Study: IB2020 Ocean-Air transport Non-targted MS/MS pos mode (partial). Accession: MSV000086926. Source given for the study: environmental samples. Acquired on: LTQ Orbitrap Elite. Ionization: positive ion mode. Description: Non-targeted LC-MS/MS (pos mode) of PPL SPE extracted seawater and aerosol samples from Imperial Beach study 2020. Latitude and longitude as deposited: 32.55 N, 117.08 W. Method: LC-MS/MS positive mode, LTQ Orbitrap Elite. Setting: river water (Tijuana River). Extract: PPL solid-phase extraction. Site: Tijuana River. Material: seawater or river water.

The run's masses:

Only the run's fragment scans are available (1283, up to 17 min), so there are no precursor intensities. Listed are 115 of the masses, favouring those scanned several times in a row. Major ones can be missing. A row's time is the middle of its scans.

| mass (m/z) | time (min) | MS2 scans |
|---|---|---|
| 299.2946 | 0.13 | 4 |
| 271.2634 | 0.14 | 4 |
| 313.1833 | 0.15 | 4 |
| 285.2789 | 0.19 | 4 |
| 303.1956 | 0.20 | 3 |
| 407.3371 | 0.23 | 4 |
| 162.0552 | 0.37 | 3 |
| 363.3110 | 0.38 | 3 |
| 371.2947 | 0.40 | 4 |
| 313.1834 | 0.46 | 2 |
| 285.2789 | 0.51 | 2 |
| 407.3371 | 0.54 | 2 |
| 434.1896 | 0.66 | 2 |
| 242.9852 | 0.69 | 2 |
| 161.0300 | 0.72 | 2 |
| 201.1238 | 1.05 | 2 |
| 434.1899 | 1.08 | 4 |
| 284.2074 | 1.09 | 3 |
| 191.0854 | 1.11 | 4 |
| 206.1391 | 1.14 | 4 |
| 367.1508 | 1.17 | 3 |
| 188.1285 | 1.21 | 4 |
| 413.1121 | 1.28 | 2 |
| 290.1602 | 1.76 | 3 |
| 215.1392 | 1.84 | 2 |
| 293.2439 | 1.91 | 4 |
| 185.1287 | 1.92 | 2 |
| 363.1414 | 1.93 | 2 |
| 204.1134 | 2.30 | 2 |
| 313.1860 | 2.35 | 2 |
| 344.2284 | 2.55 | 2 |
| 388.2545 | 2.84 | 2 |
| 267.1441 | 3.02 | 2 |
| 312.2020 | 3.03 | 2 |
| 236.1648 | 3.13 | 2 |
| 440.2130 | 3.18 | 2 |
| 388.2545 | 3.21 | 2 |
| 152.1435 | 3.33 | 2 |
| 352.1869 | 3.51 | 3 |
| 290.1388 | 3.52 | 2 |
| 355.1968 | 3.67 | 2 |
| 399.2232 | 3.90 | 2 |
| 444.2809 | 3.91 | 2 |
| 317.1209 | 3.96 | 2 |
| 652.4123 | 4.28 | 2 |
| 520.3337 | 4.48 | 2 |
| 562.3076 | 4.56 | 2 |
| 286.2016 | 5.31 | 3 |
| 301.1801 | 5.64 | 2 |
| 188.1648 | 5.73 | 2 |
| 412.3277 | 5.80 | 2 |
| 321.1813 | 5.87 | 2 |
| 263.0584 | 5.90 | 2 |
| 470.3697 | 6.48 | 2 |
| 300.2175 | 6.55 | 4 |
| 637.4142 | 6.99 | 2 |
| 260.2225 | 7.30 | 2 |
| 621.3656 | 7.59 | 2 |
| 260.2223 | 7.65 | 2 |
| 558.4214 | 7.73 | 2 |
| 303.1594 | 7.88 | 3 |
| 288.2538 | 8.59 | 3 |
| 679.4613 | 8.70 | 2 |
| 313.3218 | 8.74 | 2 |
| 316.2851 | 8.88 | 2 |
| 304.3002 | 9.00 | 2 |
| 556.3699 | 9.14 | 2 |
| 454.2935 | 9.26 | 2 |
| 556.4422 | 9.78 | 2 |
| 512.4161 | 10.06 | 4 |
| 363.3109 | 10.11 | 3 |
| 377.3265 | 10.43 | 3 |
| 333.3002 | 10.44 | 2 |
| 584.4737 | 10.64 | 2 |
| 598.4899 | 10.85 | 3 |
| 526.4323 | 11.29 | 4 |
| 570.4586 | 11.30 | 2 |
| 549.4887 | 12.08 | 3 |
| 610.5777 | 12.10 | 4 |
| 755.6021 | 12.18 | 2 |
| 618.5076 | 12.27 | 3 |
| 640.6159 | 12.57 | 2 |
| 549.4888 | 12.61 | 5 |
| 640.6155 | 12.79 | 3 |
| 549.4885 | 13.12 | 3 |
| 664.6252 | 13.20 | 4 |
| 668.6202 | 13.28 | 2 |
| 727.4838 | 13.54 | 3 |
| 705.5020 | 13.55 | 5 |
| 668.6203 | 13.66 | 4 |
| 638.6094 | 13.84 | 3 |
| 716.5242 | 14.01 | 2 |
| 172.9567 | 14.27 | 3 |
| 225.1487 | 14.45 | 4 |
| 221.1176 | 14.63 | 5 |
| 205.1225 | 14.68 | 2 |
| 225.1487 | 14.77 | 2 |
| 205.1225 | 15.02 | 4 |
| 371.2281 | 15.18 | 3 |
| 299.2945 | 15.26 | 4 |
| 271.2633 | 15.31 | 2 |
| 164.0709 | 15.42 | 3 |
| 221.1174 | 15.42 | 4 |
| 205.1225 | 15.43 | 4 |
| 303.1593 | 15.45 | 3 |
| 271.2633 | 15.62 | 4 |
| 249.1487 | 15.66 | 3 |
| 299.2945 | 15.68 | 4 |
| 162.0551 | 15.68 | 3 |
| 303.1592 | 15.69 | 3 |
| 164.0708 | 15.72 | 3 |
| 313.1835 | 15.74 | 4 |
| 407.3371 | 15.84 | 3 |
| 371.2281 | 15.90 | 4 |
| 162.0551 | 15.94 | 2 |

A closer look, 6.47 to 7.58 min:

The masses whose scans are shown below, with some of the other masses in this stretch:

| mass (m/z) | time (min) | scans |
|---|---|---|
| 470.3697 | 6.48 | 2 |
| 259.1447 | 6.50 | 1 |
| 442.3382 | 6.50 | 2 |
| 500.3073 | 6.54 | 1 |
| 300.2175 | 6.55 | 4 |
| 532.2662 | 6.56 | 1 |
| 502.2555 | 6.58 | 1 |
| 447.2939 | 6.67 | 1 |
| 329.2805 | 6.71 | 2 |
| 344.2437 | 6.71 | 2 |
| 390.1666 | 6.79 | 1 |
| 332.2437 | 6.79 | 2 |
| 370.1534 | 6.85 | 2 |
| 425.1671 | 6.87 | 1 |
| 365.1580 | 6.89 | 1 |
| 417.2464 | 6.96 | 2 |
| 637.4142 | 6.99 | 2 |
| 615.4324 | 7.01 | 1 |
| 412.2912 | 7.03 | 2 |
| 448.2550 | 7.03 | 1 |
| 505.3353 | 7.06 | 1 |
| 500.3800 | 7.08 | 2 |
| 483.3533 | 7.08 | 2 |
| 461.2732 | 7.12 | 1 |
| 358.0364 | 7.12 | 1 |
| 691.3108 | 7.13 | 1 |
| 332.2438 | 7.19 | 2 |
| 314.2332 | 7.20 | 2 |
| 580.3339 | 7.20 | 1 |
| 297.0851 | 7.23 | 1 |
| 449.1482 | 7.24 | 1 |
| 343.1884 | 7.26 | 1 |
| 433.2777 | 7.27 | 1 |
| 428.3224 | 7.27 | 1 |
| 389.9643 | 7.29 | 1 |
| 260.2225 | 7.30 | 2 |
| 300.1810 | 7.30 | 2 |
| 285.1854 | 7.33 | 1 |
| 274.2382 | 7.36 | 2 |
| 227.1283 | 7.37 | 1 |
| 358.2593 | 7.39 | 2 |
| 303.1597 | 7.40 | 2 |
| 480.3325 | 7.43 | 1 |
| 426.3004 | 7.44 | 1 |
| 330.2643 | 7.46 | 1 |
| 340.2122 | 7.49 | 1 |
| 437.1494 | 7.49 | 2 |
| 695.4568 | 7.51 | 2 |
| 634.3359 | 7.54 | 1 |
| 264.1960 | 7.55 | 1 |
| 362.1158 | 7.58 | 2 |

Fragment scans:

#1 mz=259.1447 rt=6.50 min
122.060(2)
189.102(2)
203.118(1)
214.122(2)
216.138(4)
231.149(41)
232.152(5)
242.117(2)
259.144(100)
Composition C15H19N2O2+; not identified further. Confidence 1.00.
Fragment ions:
259.144: C15H19N2O2+ precursor
242.117: C15H16NO2+ loss of NH3
231.149: C14H19N2O+ loss of CO
214.122: C14H16NO+ loss of CH3NO
189.102: C11H13N2O+ loss of C4H6O

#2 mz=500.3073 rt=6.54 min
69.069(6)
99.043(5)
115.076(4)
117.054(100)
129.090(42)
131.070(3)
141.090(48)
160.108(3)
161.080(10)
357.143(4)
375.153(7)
C22H46NO11+; most likely C22H42O11 as [M+NH4]+. No structure assigned. Confidence 0.95.
Fragment ions:
161.080: C7H13O4+
141.090: C8H13O2+
129.090: C7H13O2+
117.054: C5H9O3+
99.043: C5H7O2+
69.069: C5H9+

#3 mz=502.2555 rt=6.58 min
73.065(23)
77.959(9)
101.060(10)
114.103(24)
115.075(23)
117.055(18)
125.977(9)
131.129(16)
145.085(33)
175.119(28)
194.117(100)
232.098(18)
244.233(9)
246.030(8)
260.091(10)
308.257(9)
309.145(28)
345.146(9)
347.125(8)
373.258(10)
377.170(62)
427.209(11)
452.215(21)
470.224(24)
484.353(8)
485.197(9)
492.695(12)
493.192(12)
Low-mass fragments fit 145.085 C7H13O3+, 131.129 C5H15N4+, 115.075 C6H11O2+, 101.060 C5H9O2+, 73.065 C4H9O+. Tentative formulas, best first: C26H36N3O7+ 0.27.

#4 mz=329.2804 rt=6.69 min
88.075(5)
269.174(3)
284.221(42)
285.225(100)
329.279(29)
Precursor loses C2H7N to 284.221. Low-mass fragments fit 88.075 C4H10NO+.

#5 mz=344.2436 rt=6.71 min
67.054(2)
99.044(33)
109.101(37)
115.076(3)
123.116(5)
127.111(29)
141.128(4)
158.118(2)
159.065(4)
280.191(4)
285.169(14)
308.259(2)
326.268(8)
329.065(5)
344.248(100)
Precursor loses C3H9N to 285.169. Tentative formulas, best first: C18H34NO5+ 0.79. The first would be C18H33NO5 as [M+H]+. Under C18H34NO5+: assigned product ions: 285.169 C15H25O5+, 159.065 C7H11O4+, 141.128 C9H17O+, 127.111 C8H15O+, 123.116 C9H15+, 115.076 C6H11O2+, 109.101 C8H13+, 99.044 C5H7O2+, 67.054 C5H7+.

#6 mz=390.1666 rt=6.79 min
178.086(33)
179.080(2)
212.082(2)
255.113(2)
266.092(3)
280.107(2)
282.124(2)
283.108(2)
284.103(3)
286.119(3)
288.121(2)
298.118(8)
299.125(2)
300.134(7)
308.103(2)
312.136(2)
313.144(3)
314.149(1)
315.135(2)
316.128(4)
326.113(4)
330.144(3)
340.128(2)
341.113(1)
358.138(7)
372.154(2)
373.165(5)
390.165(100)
Best ion formula, uncertain: C19H24N3O6+. Confidence 0.65.
Fragment ions:
390.165: C19H24N3O6+ precursor
372.154: C19H22N3O5+ loss of H2O
358.138: C18H20N3O5+ loss of CH4O
340.128: C18H18N3O4+
330.144: C17H20N3O4+ loss of C2H4O2
316.128: C16H18N3O4+ loss of C3H6O2
314.149: C17H20N3O3+ loss of C2H4O3
300.134: C16H18N3O3+ loss of C3H6O3
298.118: C16H16N3O3+ loss of C3H8O3
288.121: C16H18NO4+
280.107: C16H14N3O2+
179.080: C9H11N2O2+
178.086: C10H12NO2+

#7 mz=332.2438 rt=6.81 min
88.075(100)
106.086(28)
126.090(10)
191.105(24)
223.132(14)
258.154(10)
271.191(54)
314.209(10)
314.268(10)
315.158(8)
C17H34NO5+; most likely C17H33NO5 as [M+H]+. No structure assigned. Confidence 0.95.
Fragment ions:
126.090: C7H12NO+
106.086: C4H12NO2+
88.075: C4H10NO+
Possible structures for C17H33NO5 [M+H]+ (probability):
O=C(O)CCCCCCCCCCCC(=O)OCCNCCO (in silico), p=0.21
other, p=0.79

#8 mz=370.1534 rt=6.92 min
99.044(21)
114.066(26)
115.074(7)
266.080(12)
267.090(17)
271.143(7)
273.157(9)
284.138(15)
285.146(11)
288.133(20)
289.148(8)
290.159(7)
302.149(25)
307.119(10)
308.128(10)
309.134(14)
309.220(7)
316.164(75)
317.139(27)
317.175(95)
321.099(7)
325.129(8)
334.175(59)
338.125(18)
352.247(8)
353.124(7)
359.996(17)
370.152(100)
Best ion formula, uncertain: C17H25ClN3O4+. Confidence 0.65.
Fragment ions:
370.152: C17H25ClN3O4+ precursor
353.124: C17H22ClN2O4+ loss of NH3
338.125: C16H21ClN3O3+ loss of CH4O
334.175: C17H24N3O4+ loss of HCl
325.129: C16H22ClN2O3+ loss of CH3NO
321.099: C16H18ClN2O3+
316.164: C17H22N3O3+
309.134: C16H22ClN2O2+ loss of CH3NO2
308.128: C16H21ClN2O2+•
307.119: C16H20ClN2O2+ loss of CH5NO2
302.149: C16H20N3O3+
288.133: C15H18N3O3+
285.146: C16H19N3O2+•
284.138: C16H18N3O2+
271.143: C16H19N2O2+
266.080: C13H15ClN2O2+•
115.074: C6H11O2+
114.066: C4H8N3O+
99.044: C5H7O2+

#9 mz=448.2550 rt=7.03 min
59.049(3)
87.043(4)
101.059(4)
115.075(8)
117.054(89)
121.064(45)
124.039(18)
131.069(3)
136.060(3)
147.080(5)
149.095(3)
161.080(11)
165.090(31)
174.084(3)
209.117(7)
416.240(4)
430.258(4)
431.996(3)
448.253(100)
Composition C21H38NO9+; not identified further. Confidence 0.99.
Fragment ions:
448.253: C21H38NO9+ precursor
209.117: C12H17O3+
165.090: C10H13O2+
161.080: C7H13O4+
147.080: C10H11O+
121.064: C8H9O+
117.054: C5H9O3+
115.075: C6H11O2+
101.059: C5H9O2+
87.043: C4H7O2+

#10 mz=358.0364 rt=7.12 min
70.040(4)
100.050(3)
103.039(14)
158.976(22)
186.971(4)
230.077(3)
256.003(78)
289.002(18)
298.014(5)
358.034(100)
C14H14Cl2N3O4+; most likely C14H13Cl2N3O4 as [M+H]+. No structure assigned. Confidence 0.79.
Fragment ions:
358.034: C14H14Cl2N3O4+ precursor
289.002: C12H11Cl2O4+ loss of C2H3N3
256.003: C10H8Cl2N3O+
186.971: C8H5Cl2O+
158.976: C7H5Cl2+
103.039: C4H7O3+
Possible structures for C14H13Cl2N3O4 [M+H]+ (probability):
O=C(O)CC1COC(Cn2cncn2)(c2ccc(Cl)cc2Cl)O1 (in silico), p=0.23
other, p=0.77

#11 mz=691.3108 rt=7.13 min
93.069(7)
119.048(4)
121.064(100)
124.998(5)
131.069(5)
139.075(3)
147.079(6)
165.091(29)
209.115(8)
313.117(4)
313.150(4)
Low-mass fragments fit 165.091 C10H13O2+, 147.079 C10H11O+, 121.064 C8H9O+.

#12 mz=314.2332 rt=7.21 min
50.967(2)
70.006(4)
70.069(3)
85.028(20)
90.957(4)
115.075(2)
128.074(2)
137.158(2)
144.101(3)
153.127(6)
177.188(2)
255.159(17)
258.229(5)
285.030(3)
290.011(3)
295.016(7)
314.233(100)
acylcarnitine; CAR 10:1; C17H31NO4; [M+H]+. Double-bond position and branching are not determined.
Fragment ions:
314.233: C17H32NO4+ precursor
255.159: C14H23O4+ loss of C3H9N
153.127: C10H17O+
144.101: C7H14NO2+
115.075: C6H11O2+
85.028: C4H5O2+

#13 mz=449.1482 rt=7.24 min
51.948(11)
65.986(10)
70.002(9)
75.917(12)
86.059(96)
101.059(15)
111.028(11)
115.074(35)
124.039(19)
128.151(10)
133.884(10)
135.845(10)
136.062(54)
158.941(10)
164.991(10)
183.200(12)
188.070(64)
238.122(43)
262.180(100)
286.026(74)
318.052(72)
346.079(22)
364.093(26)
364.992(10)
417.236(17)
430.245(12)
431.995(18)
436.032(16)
Best ion formula, uncertain: C22H26ClN2O6+. Confidence 0.63.
Fragment ions:
364.093: C18H19ClNO5+ loss of C4H7NO
318.052: C16H13ClNO4+
286.026: C15H9ClNO3+
238.122: C16H16NO+
188.070: C11H10NO2+
136.062: C7H8N2O+•
124.039: C6H6NO2+
115.074: C6H11O2+
111.028: C2H7O5+
101.059: C5H9O2+
86.059: C4H8NO+
Possible structures for C22H25ClN2O6 [M+H]+ (probability):
CCOC(=O)c1c(COCCNC(C)=O)nc(C)c(C(=O)OC)c1-c1ccccc1Cl (in silico), p=0.11
other, p=0.89

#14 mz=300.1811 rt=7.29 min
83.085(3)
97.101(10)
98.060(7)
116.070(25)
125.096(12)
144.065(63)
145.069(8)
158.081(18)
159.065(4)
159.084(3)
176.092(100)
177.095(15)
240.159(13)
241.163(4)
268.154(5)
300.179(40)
Composition C15H26NO5+; not identified further. Confidence 0.99.
Fragment ions:
300.179: C15H26NO5+ precursor
268.154: C14H22NO4+ loss of CH4O
240.159: C13H22NO3+ loss of C2H4O2
176.092: C7H14NO4+
159.065: C7H11O4+
158.081: C7H12NO3+
144.065: C6H10NO3+
125.096: C8H13O+
116.070: C5H10NO2+
98.060: C5H8NO+
97.101: C7H13+

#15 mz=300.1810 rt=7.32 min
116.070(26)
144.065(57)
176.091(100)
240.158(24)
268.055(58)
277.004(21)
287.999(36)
Composition C15H26NO5+; not identified further. Confidence 0.99.
Fragment ions:
240.158: C13H22NO3+ loss of C2H4O2
176.091: C7H14NO4+
144.065: C6H10NO3+
116.070: C5H10NO2+

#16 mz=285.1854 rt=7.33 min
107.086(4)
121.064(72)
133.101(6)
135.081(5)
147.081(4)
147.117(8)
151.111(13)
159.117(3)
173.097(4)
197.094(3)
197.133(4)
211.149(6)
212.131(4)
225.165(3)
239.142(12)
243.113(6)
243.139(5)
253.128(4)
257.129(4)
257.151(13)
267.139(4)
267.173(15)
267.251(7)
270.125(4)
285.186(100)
Composition C19H25O2+; not identified further. Confidence 1.00.
Fragment ions:
285.186: C19H25O2+ precursor
267.173: C19H23O+ loss of H2O
239.142: C17H19O+ loss of C2H6O
159.117: C12H15+
151.111: C10H15O+
147.117: C11H15+
147.081: C10H11O+
135.081: C9H11O+
133.101: C10H13+
121.064: C8H9O+
107.086: C8H11+
Possible structures for C19H24O2 [M+H]+ (probability):
Androsta-1,4-Dien-3,17-Dione, CC12C=CC(=O)C=C1CCC1C2CCC2(C)C(=O)CCC12, p=0.15
CC12CCC3C(CCC4=CC(=O)C=CC43C)C1CC(=O)C2, p=0.07
other, p=0.78

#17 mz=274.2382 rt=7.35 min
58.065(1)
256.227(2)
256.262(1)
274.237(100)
Composition C15H32NO3+; not identified further. Confidence 0.97.
Fragment ions:
274.237: C15H32NO3+ precursor
256.227: C15H30NO2+ loss of H2O
58.065: C3H8N+

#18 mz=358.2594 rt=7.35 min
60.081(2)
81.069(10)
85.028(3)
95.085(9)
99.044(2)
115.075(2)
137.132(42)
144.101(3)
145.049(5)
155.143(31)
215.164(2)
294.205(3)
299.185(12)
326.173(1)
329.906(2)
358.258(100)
Composition C19H36NO5+; not identified further. Confidence 0.99.
Fragment ions:
358.258: C19H36NO5+ precursor
294.205: C17H28NO3+
215.164: C12H23O3+
155.143: C10H19O+
145.049: C6H9O4+
144.101: C7H14NO2+
137.132: C10H17+
115.075: C6H11O2+
95.085: C7H11+
85.028: C4H5O2+
81.069: C6H9+
60.081: C3H10N+

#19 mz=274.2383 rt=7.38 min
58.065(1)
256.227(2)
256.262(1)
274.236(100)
Composition C15H32NO3+; not identified further. Confidence 0.97.
Fragment ions:
274.236: C15H32NO3+ precursor
256.227: C15H30NO2+ loss of H2O
58.065: C3H8N+

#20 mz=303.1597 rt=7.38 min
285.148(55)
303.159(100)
C18H23O4+; most likely C18H22O4 as [M+H]+. No structure assigned. Confidence 0.75.
Fragment ions:
303.159: C18H23O4+ precursor
285.148: C18H21O3+ loss of H2O
Possible structures for C18H22O4 [M+H]+ (probability):
CC1(C)CCCC2(C)c3cc(O)c(C(=O)O)cc3C(=O)CC12 (in silico), p=0.05
Compound3 from S.guyanensis, CC1(C)C(=O)CCC2(C)c3cc(O)c(C(=O)O)cc3CCC12, p=0.05
CC1=C2C=C3CCC4C(C)(C)OC(=O)C4(C)C3CC2OC1=O, p=0.04
CC1=CC2c3c(cc(C)c(C(=O)O)c3O)OC(C)(C)C2CC1, p=0.03
other, p=0.83

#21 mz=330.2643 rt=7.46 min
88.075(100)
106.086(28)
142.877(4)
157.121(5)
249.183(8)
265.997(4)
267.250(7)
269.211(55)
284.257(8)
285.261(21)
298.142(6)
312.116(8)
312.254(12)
C18H36NO4+; most likely C18H35NO4 as [M+H]+. No structure assigned. Confidence 0.77.
Fragment ions:
284.257: C17H34NO2+ loss of CH2O2
269.211: C16H29O3+ loss of C2H7NO
249.183: C16H25O2+
157.121: C9H17O2+
106.086: C4H12NO2+
88.075: C4H10NO+

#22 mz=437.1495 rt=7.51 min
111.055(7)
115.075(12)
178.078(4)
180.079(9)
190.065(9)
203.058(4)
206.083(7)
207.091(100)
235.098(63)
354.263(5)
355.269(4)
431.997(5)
Putatively Losartan carboxylic acid (C22H21ClN6O2, [M+H]+): n1c(Cl)c(C(=O)O)n(Cc2ccc(-c3ccccc3-c3nn[nH]n3)cc2)c1CCCC.
Fragment ions:
235.098: C14H11N4+ from *Cc1ccc(-c2ccccc2-c2nn[nH]n2)cc1
207.091: C14H11N2+
203.058: C8H12ClN2O2+ from *n1c(CCCC)nc(Cl)c1C(=O)O
190.065: C14H8N+
180.079: C13H10N+

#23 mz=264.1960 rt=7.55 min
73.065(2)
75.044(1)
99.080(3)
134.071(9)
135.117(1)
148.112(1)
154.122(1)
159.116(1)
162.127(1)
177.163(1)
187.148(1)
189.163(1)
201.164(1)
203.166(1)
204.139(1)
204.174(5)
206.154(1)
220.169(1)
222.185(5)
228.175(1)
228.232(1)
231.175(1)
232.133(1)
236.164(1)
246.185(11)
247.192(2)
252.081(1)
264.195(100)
C16H26NO2+; most likely C16H25NO2 as [M+H]+. No structure assigned. Confidence 0.82.
Fragment ions:
264.195: C16H26NO2+ precursor
247.192: C16H25NO+•
246.185: C16H24NO+ loss of H2O
236.164: C14H22NO2+ loss of C2H4
228.175: C16H22N+ loss of 2 H2O
222.185: C14H24NO+ loss of C2H2O
220.169: C14H22NO+ loss of C2H4O
206.154: C13H20NO+ loss of C3H6O
204.174: C14H22N+ loss of C2H4O2
201.164: C15H21+ loss of CH5NO2
189.163: C14H21+ loss of C2H5NO2
187.148: C14H19+ loss of C2H7NO2
177.163: C13H21+ loss of C3H5NO2
162.127: C11H16N+
159.116: C12H15+
154.122: C9H16NO+
148.112: C10H14N+
135.117: C10H15+
99.080: C6H11O+
75.044: C3H7O2+
73.065: C4H9O+

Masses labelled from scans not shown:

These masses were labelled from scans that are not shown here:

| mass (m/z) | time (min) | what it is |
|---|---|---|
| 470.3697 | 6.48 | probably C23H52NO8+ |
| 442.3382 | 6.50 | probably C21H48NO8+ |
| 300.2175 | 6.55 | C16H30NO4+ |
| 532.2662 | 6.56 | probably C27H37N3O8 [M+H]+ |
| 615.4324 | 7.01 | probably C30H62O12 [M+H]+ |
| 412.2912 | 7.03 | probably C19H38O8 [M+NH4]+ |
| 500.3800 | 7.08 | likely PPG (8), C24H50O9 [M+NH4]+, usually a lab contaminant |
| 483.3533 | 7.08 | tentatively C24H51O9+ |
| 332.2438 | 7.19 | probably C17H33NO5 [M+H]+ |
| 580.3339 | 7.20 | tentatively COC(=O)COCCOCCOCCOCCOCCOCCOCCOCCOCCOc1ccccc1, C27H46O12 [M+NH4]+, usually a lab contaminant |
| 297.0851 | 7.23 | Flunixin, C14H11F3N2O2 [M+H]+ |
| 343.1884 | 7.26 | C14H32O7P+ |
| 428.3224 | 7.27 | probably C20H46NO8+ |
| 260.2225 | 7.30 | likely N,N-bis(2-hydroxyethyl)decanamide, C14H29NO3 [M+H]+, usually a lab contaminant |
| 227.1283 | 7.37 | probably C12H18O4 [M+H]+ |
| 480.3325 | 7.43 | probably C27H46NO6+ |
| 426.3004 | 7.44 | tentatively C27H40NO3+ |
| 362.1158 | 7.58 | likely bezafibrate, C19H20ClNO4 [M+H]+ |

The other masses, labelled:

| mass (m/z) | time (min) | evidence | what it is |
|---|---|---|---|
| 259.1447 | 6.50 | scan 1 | C15H19N2O2+ |
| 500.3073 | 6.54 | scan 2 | probably C22H42O11 [M+NH4]+ |
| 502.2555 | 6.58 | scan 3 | unlabelled |
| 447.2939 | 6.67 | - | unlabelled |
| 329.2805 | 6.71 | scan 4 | unlabelled |
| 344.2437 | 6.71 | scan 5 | unlabelled |
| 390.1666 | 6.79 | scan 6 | tentatively C19H24N3O6+ |
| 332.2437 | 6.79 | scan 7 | probably C17H33NO5 [M+H]+ |
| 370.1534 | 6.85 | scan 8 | tentatively C17H25ClN3O4+ |
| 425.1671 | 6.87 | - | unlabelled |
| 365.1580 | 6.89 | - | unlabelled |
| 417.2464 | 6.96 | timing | probably [M+Na]+ of the molecule that gives 412.2912 (C19H38O8) |
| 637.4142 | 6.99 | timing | probably [M+Na]+ of the molecule that gives 615.4324 (C30H62O12) |
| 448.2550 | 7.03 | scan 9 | C21H38NO9+ |
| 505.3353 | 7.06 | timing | probably [M+Na]+ of the molecule that gives 500.3800 (likely PPG (8)), usually a lab contaminant |
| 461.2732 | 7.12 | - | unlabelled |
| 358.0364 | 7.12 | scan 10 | probably C14H13Cl2N3O4 [M+H]+ |
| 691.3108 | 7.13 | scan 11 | unlabelled |
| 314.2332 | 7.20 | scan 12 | CAR 10:1, C17H31NO4 [M+H]+ |
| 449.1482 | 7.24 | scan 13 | tentatively C22H26ClN2O6+ |
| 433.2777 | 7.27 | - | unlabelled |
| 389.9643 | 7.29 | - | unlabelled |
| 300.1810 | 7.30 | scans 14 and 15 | C15H26NO5+ |
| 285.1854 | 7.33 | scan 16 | C19H25O2+ |
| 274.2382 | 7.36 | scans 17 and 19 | C15H32NO3+ |
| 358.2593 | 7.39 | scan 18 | C19H36NO5+ |
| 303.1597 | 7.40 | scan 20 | probably C18H22O4 [M+H]+ |
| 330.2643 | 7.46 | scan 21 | probably C18H35NO4 [M+H]+ |
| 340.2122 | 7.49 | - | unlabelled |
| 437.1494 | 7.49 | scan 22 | putatively Losartan carboxylic acid, C22H21ClN6O2 [M+H]+ |
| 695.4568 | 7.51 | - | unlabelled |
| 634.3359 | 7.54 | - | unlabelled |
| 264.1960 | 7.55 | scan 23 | probably C16H25NO2 [M+H]+ |

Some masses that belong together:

- At 7.01 min, 2 masses probably come from one molecule, C30H62O12: 615.4324 [M+H]+ and 637.4142 [M+Na]+.
- At 7.03 min, 2 masses probably come from one molecule, C19H38O8: 412.2912 [M+NH4]+ and 417.2464 [M+Na]+.
- At 7.08 min, 2 masses probably come from one molecule, likely PPG (8) (C24H50O9), usually a lab contaminant: 500.3800 [M+NH4]+ and 505.3353 [M+Na]+.